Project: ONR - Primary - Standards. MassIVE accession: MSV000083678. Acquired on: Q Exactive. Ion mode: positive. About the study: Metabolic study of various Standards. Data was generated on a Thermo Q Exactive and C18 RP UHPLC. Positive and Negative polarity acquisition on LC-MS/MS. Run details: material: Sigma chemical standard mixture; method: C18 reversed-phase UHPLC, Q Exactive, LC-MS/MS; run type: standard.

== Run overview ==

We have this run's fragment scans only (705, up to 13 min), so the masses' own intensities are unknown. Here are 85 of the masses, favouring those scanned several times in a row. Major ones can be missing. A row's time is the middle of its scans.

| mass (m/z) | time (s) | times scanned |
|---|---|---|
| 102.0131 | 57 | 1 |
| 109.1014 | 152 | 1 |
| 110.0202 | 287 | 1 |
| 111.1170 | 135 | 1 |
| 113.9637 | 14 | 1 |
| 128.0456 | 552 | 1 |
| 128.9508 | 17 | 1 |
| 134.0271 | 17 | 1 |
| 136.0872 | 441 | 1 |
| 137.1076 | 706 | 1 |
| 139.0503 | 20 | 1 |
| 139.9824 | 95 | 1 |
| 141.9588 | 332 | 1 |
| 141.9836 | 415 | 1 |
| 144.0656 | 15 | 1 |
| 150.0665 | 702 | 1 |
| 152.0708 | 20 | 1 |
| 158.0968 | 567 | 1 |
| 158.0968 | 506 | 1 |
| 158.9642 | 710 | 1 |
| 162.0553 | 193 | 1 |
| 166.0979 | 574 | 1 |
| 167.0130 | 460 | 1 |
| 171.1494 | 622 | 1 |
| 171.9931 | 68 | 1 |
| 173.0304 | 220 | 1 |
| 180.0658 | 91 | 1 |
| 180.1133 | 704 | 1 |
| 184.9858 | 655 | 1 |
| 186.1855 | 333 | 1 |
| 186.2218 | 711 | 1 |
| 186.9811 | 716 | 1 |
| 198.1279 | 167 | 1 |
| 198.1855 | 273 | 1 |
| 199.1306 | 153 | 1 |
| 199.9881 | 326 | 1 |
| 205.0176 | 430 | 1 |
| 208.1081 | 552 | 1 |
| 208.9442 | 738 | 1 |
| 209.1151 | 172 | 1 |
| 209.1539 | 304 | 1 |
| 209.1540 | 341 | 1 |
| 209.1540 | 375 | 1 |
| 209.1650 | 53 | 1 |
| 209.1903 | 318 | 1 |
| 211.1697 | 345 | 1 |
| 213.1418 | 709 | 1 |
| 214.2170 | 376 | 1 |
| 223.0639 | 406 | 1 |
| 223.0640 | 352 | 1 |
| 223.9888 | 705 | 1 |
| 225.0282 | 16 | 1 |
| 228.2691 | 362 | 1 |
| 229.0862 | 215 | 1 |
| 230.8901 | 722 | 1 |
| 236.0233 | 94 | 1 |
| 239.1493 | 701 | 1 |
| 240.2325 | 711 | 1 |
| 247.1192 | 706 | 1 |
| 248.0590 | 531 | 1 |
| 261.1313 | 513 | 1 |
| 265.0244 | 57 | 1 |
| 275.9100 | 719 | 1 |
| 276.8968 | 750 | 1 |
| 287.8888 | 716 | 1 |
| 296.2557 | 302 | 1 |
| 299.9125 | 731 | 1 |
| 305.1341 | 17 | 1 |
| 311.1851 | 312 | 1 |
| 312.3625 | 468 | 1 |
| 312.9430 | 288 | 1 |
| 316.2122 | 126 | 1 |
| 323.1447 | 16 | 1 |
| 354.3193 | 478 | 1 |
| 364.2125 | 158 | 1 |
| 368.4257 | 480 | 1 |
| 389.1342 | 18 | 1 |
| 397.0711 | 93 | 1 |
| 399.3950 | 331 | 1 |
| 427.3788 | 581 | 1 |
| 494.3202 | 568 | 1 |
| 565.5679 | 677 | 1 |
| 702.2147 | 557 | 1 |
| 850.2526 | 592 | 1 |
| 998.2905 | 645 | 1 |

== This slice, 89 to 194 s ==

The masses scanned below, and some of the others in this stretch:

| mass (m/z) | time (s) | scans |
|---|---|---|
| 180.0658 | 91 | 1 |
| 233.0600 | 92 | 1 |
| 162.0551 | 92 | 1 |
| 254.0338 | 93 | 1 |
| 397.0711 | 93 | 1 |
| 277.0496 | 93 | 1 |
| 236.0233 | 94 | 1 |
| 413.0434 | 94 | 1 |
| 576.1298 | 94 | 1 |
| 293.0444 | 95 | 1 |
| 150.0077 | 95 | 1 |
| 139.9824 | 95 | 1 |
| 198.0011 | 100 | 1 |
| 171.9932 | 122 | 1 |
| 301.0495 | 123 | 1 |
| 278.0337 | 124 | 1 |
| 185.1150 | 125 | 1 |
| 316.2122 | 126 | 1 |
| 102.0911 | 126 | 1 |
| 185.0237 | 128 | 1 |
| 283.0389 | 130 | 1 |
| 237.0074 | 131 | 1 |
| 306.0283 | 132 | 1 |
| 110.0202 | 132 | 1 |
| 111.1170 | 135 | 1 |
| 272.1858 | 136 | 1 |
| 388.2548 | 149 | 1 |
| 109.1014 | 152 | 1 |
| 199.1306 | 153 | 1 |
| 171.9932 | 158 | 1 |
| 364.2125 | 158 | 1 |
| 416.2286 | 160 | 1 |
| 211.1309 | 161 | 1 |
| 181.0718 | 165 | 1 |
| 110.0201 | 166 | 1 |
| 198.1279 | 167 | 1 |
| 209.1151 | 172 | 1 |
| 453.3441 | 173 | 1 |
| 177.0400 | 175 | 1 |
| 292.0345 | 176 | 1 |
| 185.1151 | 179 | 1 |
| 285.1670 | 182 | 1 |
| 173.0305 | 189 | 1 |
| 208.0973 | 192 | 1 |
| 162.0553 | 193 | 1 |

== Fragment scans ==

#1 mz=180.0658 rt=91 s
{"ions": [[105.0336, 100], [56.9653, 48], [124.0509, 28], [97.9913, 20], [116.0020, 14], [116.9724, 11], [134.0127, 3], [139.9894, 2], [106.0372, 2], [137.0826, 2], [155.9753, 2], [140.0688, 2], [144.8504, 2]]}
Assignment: Composition C9H10NO3+; not identified further.

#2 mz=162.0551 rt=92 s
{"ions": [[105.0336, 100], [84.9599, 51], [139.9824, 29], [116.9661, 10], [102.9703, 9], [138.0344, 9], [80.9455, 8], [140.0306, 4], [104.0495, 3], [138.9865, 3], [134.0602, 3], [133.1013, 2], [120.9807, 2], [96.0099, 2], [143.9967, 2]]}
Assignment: Tentative composition C9H8NO2+. Estimated probability 0.90.
Fragment ions: 105.0336 C7H5O+ (C2H3NO lost)

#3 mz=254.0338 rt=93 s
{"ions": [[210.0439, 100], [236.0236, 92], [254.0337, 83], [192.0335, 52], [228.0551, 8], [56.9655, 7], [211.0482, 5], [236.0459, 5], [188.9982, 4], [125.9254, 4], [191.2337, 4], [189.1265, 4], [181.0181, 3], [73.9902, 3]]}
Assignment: Reads as calcium adduct ion (CaC9H12NO5+). Estimated probability 0.61.

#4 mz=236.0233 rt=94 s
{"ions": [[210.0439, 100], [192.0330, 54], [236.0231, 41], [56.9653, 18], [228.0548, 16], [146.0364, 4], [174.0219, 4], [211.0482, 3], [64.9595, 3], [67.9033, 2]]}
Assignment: Reads as calcium adduct ion (CaC9H10NO4+). Estimated probability 0.58.

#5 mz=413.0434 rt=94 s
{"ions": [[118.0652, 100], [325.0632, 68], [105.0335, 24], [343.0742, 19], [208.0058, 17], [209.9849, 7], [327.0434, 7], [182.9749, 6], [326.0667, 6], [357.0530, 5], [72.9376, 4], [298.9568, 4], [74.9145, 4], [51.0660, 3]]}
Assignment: Reads as iron adduct ion (FeC18H17N2O6+). Estimated probability 0.65.

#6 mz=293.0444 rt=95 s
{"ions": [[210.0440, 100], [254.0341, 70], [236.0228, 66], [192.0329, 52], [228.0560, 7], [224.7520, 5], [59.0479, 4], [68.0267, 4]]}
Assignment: Reads as calcium adduct ion (CaC11H13N2O5+). Estimated probability 0.75.

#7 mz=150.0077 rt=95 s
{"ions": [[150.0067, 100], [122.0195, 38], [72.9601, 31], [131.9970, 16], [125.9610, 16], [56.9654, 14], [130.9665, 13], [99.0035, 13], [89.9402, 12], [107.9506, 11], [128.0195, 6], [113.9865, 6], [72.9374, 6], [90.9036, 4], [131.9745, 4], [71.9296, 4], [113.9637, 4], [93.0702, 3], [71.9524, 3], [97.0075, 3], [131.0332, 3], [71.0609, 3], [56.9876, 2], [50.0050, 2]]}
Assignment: Precursor loses H2O to 131.9970, 2 H2O to 113.9865.

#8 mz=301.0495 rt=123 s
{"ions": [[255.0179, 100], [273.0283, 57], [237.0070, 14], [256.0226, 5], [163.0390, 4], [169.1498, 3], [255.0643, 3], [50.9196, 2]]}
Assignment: Reads as metal adduct ion. Estimated probability 0.51.

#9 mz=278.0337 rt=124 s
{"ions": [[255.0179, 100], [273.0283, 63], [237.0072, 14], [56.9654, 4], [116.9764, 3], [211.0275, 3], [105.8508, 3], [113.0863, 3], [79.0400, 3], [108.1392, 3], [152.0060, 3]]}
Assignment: Reads as metal adduct ion. Estimated probability 0.59.

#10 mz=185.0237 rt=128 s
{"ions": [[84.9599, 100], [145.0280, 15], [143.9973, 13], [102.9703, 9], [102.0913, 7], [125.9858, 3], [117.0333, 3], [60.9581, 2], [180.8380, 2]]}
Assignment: Reads as inorganic or metal-containing ion. Estimated probability 0.80.

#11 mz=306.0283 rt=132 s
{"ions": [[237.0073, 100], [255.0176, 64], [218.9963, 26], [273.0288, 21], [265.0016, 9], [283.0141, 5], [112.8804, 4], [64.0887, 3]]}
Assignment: Ranked ion formulas (unconfirmed): C10H12NO8S+ 0.85. Top candidate: [M+H]+ of C10H11NO8S. Under C10H12NO8S+: fragment formulas: 265.0016 C8H9O8S+, 237.0073 C7H9O7S+, 218.9963 C7H7O6S+.

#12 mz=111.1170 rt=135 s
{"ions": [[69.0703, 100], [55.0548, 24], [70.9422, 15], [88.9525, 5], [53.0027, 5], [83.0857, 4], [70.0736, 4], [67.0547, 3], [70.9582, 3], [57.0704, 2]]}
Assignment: Composition C8H15+; not identified further. Estimated probability 1.00.
Fragment ions: 55.0548 C4H7+ (C4H8 lost) | 69.0703 C5H9+ (C3H6 lost) | 83.0857 C6H11+ (C2H4 lost)

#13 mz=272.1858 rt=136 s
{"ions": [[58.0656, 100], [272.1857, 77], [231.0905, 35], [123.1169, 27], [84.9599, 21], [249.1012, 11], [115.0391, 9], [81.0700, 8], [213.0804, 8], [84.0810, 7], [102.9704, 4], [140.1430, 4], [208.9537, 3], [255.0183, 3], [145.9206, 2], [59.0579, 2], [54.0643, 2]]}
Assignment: C14H26NO4+; most likely C14H25NO4 as [M+H]+. No structure assigned. Estimated probability 0.99. Class: Fatty Acyls.
Fragment ions: 58.0656 C3H8N+ | 81.0700 C6H9+ (C8H17NO4 lost) | 84.0810 C5H10N+ (C9H16O4 lost) | 115.0391 C5H7O3+ (C9H19NO lost) | 123.1169 C9H15+ (C5H11NO4 lost) | 272.1857 C14H26NO4+ (precursor)
Chance of each structure for C14H25NO4 [M+H]+: 0.43 CC1(C)CC(OC(=O)CCCC(=O)O)CC(C)(C)N1 | 0.24 COC(=O)CCC(=O)OC1CC(C)(C)NC(C)(C)C1 | 0.10 CC(CC(=O)OC1CC(C)(C)NC(C)(C)C1)C(=O)O | 0.23 something else

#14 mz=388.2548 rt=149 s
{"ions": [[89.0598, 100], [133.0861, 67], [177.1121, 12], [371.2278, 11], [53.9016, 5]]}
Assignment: [M+NH4]+ of C16H34O9: Octaethylene glycol, OCCOCCOCCOCCOCCOCCOCCOCCO. Estimated probability 0.91. Class: Organooxygen compounds.
Fragment ions: 89.0598 C4H9O2+ (*CCOCCO) | 133.0861 C6H13O3+ (*CCOCCOCCO) | 177.1121 C8H17O4+ (*CCOCCOCCOCCO) | 371.2278 C16H35O9+ (NH3 lost)
Chance of each structure for C16H34O9 [M+NH4]+: 0.91 Octaethylene glycol, OCCOCCOCCOCCOCCOCCOCCOCCO | 0.09 something else

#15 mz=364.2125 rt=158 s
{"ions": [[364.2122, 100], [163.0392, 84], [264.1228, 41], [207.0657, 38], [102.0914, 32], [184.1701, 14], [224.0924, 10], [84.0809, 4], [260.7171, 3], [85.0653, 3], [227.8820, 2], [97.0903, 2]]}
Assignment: Tentative composition C20H30NO5+. Estimated probability 0.81.
Fragment ions: 84.0809 C5H10N+ | 102.0914 C5H12NO+ | 163.0392 C9H7O3+ | 184.1701 C11H22NO+ (C9H8O4 lost) | 207.0657 C11H11O4+ (C9H19NO lost) | 224.0924 C11H14NO4+ (C9H16O lost) | 264.1228 C14H18NO4+ (C6H12O lost) | 364.2122 C20H30NO5+ (precursor)

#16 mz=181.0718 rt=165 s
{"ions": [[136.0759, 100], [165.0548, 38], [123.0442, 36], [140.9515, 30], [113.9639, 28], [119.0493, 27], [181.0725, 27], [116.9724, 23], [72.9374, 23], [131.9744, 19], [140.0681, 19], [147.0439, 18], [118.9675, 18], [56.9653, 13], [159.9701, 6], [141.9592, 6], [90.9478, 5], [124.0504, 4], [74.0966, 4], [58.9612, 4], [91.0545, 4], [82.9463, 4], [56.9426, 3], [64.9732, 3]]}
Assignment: Tentative composition C7H9N4O2+. This spectrum alone may not be enough to confirm it. Some main peaks are unassigned, so the spectrum may be mixed.

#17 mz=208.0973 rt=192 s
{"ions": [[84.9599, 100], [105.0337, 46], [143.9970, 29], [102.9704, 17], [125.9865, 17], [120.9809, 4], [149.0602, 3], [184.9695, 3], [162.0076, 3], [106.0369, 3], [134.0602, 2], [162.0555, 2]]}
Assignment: Tentative composition C11H14NO3+. This spectrum alone may not be enough to confirm it. Some main peaks are unassigned, so the spectrum may be mixed.

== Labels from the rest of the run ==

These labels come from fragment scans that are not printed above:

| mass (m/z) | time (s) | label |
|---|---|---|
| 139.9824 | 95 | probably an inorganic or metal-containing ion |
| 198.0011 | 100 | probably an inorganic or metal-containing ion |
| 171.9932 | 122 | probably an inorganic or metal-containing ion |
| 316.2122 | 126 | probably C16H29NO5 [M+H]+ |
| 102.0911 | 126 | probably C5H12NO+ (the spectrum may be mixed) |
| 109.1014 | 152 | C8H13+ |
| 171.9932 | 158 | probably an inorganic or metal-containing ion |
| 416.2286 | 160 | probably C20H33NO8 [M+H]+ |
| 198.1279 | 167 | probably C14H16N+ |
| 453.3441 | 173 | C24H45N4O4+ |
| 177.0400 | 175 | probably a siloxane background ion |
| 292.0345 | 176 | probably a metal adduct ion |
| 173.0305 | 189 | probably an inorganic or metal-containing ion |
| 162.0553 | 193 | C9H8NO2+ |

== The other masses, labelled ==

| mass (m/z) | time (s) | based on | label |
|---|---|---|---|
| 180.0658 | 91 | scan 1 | probably C9H10NO3+ |
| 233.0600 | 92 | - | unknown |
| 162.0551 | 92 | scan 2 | tentatively C9H8NO2+ |
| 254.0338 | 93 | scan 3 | probably a calcium adduct ion |
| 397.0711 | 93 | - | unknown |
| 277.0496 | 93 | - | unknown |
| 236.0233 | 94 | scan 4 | probably a calcium adduct ion |
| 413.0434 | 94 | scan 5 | probably an iron adduct ion |
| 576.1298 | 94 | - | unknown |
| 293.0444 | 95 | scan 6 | probably a calcium adduct ion |
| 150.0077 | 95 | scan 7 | unknown |
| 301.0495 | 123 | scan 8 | probably a metal adduct ion |
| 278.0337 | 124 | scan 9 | probably a metal adduct ion |
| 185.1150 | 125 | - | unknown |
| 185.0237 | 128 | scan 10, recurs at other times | probably an inorganic or metal-containing ion (perhaps background, or a peak's tail) |
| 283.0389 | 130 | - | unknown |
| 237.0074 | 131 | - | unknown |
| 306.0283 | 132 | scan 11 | unknown |
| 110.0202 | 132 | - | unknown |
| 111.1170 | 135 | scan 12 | C8H15+ |
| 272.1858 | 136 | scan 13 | probably C14H25NO4 [M+H]+ |
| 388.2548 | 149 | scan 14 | Octaethylene glycol, C16H34O9 [M+NH4]+, usually a lab contaminant |
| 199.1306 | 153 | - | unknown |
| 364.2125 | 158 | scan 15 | tentatively C20H30NO5+ |
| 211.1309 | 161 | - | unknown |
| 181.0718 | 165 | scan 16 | tentatively C7H9N4O2+ (the spectrum may be mixed) |
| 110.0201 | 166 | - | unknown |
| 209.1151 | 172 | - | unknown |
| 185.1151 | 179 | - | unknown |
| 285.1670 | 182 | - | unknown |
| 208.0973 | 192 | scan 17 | tentatively C11H14NO3+ (the spectrum may be mixed) |